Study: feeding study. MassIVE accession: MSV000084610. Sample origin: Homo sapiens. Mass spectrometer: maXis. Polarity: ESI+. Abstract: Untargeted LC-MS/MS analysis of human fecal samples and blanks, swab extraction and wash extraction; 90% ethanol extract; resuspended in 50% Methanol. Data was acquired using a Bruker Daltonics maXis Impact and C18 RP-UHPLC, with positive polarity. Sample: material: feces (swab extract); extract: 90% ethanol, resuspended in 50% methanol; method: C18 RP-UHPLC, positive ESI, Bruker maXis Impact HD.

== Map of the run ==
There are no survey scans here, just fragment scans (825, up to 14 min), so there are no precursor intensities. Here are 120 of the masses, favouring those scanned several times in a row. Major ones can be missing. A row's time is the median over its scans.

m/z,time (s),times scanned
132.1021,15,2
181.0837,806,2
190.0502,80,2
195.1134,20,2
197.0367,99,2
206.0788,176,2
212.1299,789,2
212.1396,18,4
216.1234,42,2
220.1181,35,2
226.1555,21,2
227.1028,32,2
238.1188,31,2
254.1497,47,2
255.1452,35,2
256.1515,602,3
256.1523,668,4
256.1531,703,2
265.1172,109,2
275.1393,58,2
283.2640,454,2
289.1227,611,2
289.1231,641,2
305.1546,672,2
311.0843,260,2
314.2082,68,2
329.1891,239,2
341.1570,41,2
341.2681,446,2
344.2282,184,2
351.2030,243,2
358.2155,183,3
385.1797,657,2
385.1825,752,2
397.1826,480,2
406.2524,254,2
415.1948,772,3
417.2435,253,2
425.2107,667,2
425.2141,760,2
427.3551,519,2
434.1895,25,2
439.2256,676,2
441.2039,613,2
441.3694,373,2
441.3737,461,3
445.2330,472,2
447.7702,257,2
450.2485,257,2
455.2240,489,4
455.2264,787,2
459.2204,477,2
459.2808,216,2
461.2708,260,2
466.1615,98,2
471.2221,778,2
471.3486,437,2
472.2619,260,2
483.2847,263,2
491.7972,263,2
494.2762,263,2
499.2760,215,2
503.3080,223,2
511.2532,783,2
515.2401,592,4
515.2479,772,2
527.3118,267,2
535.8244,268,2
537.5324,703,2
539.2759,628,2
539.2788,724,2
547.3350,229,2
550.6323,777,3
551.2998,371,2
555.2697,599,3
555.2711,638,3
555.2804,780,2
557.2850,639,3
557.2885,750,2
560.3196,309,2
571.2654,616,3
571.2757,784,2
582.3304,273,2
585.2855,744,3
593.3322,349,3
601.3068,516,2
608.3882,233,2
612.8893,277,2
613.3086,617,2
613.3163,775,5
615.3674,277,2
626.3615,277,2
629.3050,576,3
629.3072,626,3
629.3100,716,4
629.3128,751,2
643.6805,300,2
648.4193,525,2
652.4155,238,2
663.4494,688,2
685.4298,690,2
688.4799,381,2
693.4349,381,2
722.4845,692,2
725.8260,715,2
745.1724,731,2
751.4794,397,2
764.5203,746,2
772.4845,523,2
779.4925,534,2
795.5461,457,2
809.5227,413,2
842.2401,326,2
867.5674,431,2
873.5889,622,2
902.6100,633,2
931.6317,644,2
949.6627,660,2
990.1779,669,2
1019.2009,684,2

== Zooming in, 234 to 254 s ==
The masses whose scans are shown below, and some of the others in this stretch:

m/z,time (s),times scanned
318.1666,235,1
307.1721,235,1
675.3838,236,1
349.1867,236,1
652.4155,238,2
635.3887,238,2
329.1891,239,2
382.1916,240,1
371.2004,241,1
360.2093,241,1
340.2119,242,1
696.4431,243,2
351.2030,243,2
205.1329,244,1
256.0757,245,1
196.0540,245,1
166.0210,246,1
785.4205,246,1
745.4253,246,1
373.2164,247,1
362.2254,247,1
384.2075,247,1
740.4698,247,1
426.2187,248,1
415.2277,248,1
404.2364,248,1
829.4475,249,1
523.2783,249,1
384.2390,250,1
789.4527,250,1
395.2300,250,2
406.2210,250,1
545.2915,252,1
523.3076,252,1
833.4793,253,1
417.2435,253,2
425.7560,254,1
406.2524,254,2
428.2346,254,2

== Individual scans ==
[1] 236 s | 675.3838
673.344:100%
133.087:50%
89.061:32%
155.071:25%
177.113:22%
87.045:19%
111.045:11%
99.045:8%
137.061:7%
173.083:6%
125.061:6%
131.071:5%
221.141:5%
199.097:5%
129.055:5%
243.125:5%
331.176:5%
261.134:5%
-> By mass alone: 125.061 C7H9O2+, 89.061 C4H9O2+, 87.045 C4H7O2+. Often a marker: 89.061 (polyethylene glycol unit); isomers are possible.

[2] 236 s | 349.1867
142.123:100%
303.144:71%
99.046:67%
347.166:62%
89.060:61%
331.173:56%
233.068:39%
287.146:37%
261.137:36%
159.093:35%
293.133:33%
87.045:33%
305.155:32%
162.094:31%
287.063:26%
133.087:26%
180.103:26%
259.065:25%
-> Neutral losses: H2O to 331.173, C2H6O to 303.144. By mass alone: 99.046 C5H7O2+, 89.060 C4H9O2+, 87.045 C4H7O2+. Often a marker: 89.060 (polyethylene glycol unit); isomers are possible.

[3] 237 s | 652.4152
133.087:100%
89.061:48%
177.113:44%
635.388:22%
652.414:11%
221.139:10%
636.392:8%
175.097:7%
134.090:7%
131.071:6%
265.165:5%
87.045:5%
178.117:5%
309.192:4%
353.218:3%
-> C28H58O15, [M+NH4]+: HO-PEG14-OH or an isomer (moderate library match). OCCOCCOCCOCCOCCOCCOCCOCCOCCOCCOCCOCCOCCOCCO.
Peaks: m/z 87.045 C4H7O2+; m/z 89.061 C4H9O2+; m/z 131.071 C6H11O3+; m/z 133.087 C6H13O3+; m/z 175.097 C8H15O4+; m/z 177.113 C8H17O4+; m/z 221.139 C10H21O5+; m/z 309.192 C14H29O7+; m/z 353.218 C16H33O8+; m/z 635.388 C28H59O15+ (NH3 lost); m/z 652.414 C28H62NO15+ precursor

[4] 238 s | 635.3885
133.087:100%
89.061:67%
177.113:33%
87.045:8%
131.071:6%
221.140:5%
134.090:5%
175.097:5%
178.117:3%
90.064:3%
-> Appears at about the same time as scan 3, and together they fit one molecule, C28H58O15, as [M+NH4]+ there and [M+H]+ here. [M+H]+ of C28H58O15, probably HO-PEG14-OH, OCCOCCOCCOCCOCCOCCOCCOCCOCCOCCOCCOCCOCCOCCO. (p = 0.82).
Ranked candidates for C28H58O15 [M+H]+: HO-PEG14-OH, OCCOCCOCCOCCOCCOCCOCCOCCOCCOCCOCCOCCOCCOCCO: 0.82; not listed: 0.18
Peaks: m/z 87.045 C4H7O2+; m/z 89.061 C4H9O2+ (piece *CCOCCO); m/z 131.071 C6H11O3+; m/z 133.087 C6H13O3+ (piece *CCOCCOCCO); m/z 175.097 C8H15O4+; m/z 177.113 C8H17O4+ (piece *CCOCCOCCOCCO); m/z 221.140 C10H21O5+ (piece *CCOCCOCCOCCOCCO)

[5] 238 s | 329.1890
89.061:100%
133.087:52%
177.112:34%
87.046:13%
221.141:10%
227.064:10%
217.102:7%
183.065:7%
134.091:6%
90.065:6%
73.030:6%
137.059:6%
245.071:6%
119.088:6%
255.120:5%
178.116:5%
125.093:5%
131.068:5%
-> By mass alone: 89.061 C4H9O2+, 87.046 C4H7O2+, 73.030 C3H5O2+. Often a marker: 89.061 (polyethylene glycol unit); isomers are possible.

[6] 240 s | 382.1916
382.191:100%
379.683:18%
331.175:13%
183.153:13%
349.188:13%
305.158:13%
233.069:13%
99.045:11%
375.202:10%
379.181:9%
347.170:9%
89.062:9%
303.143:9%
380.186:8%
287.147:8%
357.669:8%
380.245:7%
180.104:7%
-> Unassigned.

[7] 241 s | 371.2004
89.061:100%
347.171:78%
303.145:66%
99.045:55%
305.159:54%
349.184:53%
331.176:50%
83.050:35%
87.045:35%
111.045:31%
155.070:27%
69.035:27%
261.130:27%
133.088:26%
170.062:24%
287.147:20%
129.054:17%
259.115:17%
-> By mass alone: 89.061 C4H9O2+, 87.045 C4H7O2+. Often a marker: 89.061 (polyethylene glycol unit); isomers are possible.

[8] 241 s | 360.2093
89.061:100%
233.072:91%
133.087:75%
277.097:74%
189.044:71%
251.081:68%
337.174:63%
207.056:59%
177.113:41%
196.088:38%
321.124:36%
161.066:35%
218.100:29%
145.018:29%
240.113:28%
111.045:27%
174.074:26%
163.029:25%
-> By mass alone: 89.061 C4H9O2+. Often a marker: 89.061 (polyethylene glycol unit); isomers are possible.

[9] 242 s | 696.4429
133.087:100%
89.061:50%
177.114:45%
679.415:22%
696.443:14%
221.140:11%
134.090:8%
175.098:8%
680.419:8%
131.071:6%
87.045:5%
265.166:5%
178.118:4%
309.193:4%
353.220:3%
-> [M+NH4]+ of C30H62O16; a weak lead is HO-PEG15-OH, OCCOCCOCCOCCOCCOCCOCCOCCOCCOCCOCCOCCOCCOCCOCCO or something close to it. A better scan would help confirm this. (p = 0.68).
Ranked candidates for C30H62O16 [M+NH4]+: HO-PEG15-OH, OCCOCCOCCOCCOCCOCCOCCOCCOCCOCCOCCOCCOCCOCCOCCO: 0.39; not listed: 0.61
Peaks: m/z 87.045 C4H7O2+; m/z 89.061 C4H9O2+; m/z 131.071 C6H11O3+; m/z 133.087 C6H13O3+; m/z 175.098 C8H15O4+; m/z 177.114 C8H17O4+; m/z 221.140 C10H21O5+; m/z 265.166 C12H25O6+; m/z 679.415 C30H63O16+ (NH3 lost); m/z 696.443 C30H66NO16+ precursor

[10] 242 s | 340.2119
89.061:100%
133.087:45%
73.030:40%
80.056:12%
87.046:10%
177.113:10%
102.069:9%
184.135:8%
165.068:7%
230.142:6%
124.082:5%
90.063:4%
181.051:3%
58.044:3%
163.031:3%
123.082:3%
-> By mass alone: 89.061 C4H9O2+, 87.046 C4H7O2+, 73.030 C3H5O2+. Often a marker: 89.061 (polyethylene glycol unit); isomers are possible.

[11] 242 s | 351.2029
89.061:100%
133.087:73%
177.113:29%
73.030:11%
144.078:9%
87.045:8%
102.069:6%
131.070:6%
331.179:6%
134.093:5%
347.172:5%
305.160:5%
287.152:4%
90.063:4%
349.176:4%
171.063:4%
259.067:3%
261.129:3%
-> By mass alone: 89.061 C4H9O2+, 87.045 C4H7O2+, 73.030 C3H5O2+. Often a marker: 89.061 (polyethylene glycol unit); isomers are possible. Candidate ion formulas, none certain: C16H31O8+, score 0.47.

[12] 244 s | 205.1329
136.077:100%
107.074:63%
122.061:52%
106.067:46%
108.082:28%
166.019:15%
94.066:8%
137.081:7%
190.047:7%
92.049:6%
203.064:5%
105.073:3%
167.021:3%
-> Candidate ion formulas, none certain: C12H17N2O+, score 0.52. If right, neutral C12H16N2O, [M+H]+. Assuming C12H17N2O+: assigned ions: 136.077 C8H10NO+, 122.061 C7H8NO+, 108.082 C7H10N+, 106.067 C7H8N+, 94.066 C6H8N+, 92.049 C6H6N+.

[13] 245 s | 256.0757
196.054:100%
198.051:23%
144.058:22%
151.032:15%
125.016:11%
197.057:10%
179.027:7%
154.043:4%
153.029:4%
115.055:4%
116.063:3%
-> Likely formula C12H14ClNO3 ([M+H]+, ion C12H15ClNO3+). (p = 1.00).
Ranked candidates for C12H14ClNO3 [M+H]+: 4-acetamido-3-(4-chlorophenyl)butanoic acid, CC(=O)NCC(CC(=O)O)c1ccc(Cl)cc1: 0.38; not listed: 0.62
Peaks: m/z 125.016 C7H6Cl+; m/z 144.058 C7H11ClN+; m/z 151.032 C9H8Cl+; m/z 154.043 C8H9ClN+; m/z 179.027 C10H8ClO+ (C2H7NO2 lost); m/z 196.054 C10H11ClNO+ (C2H4O2 lost)

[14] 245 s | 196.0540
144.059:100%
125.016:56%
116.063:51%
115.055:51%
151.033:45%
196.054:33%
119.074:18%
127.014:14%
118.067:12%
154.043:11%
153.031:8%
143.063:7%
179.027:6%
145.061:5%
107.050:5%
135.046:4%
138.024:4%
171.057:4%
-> Neutral losses: C2H2O to 154.043, CH3NO to 151.033. Candidate ion formulas, none certain: C10H11ClNO+, score 0.18.

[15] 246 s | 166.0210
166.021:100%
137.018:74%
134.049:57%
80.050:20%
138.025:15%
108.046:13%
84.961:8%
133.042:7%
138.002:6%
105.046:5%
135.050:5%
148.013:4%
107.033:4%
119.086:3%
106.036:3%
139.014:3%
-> Neutral losses: CO to 138.025.

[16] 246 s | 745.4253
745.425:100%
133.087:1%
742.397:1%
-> [M+Na]+ of C32H66O17; probably HO-PEG16-OH, OCCOCCOCCOCCOCCOCCOCCOCCOCCOCCOCCOCCOCCOCCOCCOCCO or a near isomer. This ion alone may not settle the call. (p = 0.74).
Peaks: m/z 133.087 C6H13O3+; m/z 745.425 C32H66NaO17+ precursor

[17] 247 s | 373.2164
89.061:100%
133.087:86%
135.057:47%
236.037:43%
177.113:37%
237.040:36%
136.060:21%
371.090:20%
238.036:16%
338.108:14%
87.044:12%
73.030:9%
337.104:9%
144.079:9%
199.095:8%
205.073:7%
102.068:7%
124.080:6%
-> By mass alone: 89.061 C4H9O2+, 87.044 C4H7O2+, 73.030 C3H5O2+. Often a marker: 89.061 (polyethylene glycol unit); isomers are possible.

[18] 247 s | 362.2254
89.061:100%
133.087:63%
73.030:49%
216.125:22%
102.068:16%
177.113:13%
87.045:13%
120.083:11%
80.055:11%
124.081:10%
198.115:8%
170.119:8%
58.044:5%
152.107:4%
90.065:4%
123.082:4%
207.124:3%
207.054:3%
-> By mass alone: 89.061 C4H9O2+, 87.045 C4H7O2+, 73.030 C3H5O2+. Often a marker: 89.061 (polyethylene glycol unit); isomers are possible.

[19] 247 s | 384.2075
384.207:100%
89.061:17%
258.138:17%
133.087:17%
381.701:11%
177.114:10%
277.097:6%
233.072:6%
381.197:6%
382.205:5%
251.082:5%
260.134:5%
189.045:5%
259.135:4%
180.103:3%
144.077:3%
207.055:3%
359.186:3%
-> By mass alone: 89.061 C4H9O2+. Often a marker: 89.061 (polyethylene glycol unit); isomers are possible.

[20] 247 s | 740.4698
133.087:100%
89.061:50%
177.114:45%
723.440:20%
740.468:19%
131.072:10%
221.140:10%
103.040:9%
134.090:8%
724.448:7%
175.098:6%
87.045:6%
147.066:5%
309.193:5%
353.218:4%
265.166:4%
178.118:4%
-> Comes out with scan 16, and the two masses fit one molecule, C32H66O17, as [M+Na]+ there and [M+NH4]+ here. Tentatively HO-PEG16-OH, OCCOCCOCCOCCOCCOCCOCCOCCOCCOCCOCCOCCOCCOCCOCCOCCO (C32H66O17, [M+NH4]+). (p = 0.68).
Ranked candidates for C32H66O17 [M+NH4]+: HO-PEG16-OH, OCCOCCOCCOCCOCCOCCOCCOCCOCCOCCOCCOCCOCCOCCOCCOCCO: 0.68; not listed: 0.32
Peaks: m/z 87.045 C4H7O2+; m/z 89.061 C4H9O2+; m/z 103.040 C4H7O3+; m/z 131.072 C6H11O3+; m/z 133.087 C6H13O3+; m/z 147.066 C6H11O4+; m/z 175.098 C8H15O4+; m/z 177.114 C8H17O4+; m/z 221.140 C10H21O5+; m/z 265.166 C12H25O6+; m/z 309.193 C14H29O7+; m/z 353.218 C16H33O8+; m/z 723.440 C32H67O17+ (NH3 lost); m/z 740.468 C32H70NO17+ precursor

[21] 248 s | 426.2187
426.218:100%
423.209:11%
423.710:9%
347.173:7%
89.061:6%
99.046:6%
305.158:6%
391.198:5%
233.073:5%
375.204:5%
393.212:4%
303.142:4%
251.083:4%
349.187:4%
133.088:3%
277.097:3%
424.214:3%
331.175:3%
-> By mass alone: 89.061 C4H9O2+. Often a marker: 89.061 (polyethylene glycol unit); isomers are possible.

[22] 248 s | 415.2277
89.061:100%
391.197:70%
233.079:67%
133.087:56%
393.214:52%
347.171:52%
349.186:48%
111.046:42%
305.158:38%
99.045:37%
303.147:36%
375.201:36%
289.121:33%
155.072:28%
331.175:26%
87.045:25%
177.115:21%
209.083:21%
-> By mass alone: 89.061 C4H9O2+, 87.045 C4H7O2+. Often a marker: 89.061 (polyethylene glycol unit); isomers are possible.

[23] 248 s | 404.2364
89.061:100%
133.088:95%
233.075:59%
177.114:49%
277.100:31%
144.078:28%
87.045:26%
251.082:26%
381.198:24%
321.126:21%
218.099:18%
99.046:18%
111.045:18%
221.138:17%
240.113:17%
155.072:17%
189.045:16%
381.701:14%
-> By mass alone: 99.046 C5H7O2+, 89.061 C4H9O2+, 87.045 C4H7O2+. Often a marker: 89.061 (polyethylene glycol unit); isomers are possible.

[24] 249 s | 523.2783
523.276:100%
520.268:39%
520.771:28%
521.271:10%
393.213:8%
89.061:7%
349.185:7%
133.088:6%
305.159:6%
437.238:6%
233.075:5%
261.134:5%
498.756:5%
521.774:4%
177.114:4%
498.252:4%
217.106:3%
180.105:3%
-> By mass alone: 89.061 C4H9O2+. Often a marker: 89.061 (polyethylene glycol unit); isomers are possible.

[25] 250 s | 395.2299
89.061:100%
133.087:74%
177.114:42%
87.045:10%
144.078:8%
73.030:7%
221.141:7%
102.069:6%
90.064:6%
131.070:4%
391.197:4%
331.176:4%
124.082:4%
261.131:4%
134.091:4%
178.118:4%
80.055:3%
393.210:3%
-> Probably not a sample metabolite as such: magnesium adduct ion, MgC18H33N3O5+. (p = 0.52)

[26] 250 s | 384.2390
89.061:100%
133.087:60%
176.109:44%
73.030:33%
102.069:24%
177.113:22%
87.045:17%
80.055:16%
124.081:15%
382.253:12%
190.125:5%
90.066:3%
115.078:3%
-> Candidate ion formulas, none certain: C20H34NO6+, score 0.55. Assuming C20H34NO6+: fragment formulas: 190.125 C12H16NO+, 176.109 C11H14NO+, 133.087 C6H13O3+, 89.061 C4H9O2+, 87.045 C4H7O2+, 73.030 C3H5O2+.

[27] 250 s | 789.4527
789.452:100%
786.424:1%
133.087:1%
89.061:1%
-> Best ion formula, uncertain: C34H70NaO18+. A better scan would help confirm this. (p = 0.82).
Peaks: m/z 89.061 C4H9O2+; m/z 133.087 C6H13O3+; m/z 789.452 C34H70NaO18+ precursor

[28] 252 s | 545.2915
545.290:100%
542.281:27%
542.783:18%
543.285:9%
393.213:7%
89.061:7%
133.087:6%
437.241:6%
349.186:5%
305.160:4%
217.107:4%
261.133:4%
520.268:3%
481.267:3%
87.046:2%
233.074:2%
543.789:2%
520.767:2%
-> By mass alone: 89.061 C4H9O2+, 87.046 C4H7O2+. Often a marker: 89.061 (polyethylene glycol unit); isomers are possible.

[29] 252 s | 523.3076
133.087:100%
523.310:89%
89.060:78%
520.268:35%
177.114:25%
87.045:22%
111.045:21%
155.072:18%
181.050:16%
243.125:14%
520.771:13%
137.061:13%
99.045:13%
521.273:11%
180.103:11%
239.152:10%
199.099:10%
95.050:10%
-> By mass alone: 89.060 C4H9O2+, 87.045 C4H7O2+. Often a marker: 89.060 (polyethylene glycol unit); isomers are possible.

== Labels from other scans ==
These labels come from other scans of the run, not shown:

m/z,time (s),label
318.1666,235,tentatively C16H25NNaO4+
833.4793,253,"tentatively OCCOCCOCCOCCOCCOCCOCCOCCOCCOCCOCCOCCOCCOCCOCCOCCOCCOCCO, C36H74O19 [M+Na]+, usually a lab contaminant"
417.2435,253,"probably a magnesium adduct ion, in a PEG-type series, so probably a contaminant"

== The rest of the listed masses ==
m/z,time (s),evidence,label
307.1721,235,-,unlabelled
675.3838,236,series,"probably a PEG-type polymer or detergent, in a series with steps of C2H4O"
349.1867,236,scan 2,unlabelled
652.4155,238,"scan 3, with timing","probably [M+NH4]+ of the molecule that gives 635.3887 (likely HO-PEG14-OH), usually a lab contaminant"
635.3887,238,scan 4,"likely HO-PEG14-OH, C28H58O15 [M+H]+, usually a lab contaminant"
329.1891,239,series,"probably a PEG-type polymer or detergent, in a series with steps of C2H4O"
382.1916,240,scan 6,unlabelled
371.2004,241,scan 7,unlabelled
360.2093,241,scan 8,unlabelled
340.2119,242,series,"probably a PEG-type polymer or detergent, in a series with steps of C2H4O"
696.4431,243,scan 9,"tentatively HO-PEG15-OH or an isomer, C30H62O16 [M+NH4]+, usually a lab contaminant"
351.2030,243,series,"probably a PEG-type polymer or detergent, in a series with steps of C2H4O"
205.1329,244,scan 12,unlabelled
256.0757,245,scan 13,probably C12H14ClNO3 [M+H]+
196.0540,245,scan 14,unlabelled
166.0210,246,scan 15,unlabelled
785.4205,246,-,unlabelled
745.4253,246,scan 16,"likely HO-PEG16-OH or an isomer, C32H66O17 [M+Na]+, usually a lab contaminant"
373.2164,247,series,"probably a PEG-type polymer or detergent, in a series with steps of C2H4O"
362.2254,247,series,"probably a PEG-type polymer or detergent, in a series with steps of C2H4O"
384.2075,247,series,"probably a PEG-type polymer or detergent, in a series with steps of C2H4O"
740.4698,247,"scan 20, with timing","probably [M+NH4]+ of the molecule that gives 745.4253 (likely HO-PEG16-OH or an isomer), usually a lab contaminant"
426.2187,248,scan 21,unlabelled
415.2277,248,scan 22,unlabelled
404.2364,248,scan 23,unlabelled
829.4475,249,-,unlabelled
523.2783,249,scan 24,unlabelled
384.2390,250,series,"probably a PEG-type polymer or detergent, in a series with steps of C2H4O"
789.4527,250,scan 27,tentatively C34H70NaO18+
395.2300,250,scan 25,"probably a magnesium adduct ion, in a PEG-type series, so probably a contaminant"
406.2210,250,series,"probably a PEG-type polymer or detergent, in a series with steps of C2H4O"
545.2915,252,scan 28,unlabelled
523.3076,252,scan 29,unlabelled
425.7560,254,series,"probably a PEG-type polymer or detergent, in a series with steps of C2H4O"
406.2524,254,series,"probably a PEG-type polymer or detergent, in a series with steps of C2H4O"
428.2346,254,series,"probably a PEG-type polymer or detergent, in a series with steps of C2H4O"

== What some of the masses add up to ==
- At 238 s, 2 masses probably come from one molecule, likely HO-PEG14-OH (C28H58O15), usually a lab contaminant: 635.3887 [M+H]+ and 652.4155 [M+NH4]+.
- At 246 s, 2 masses probably come from one molecule, likely HO-PEG16-OH or an isomer (C32H66O17), usually a lab contaminant: 745.4253 [M+Na]+ and 740.4698 [M+NH4]+.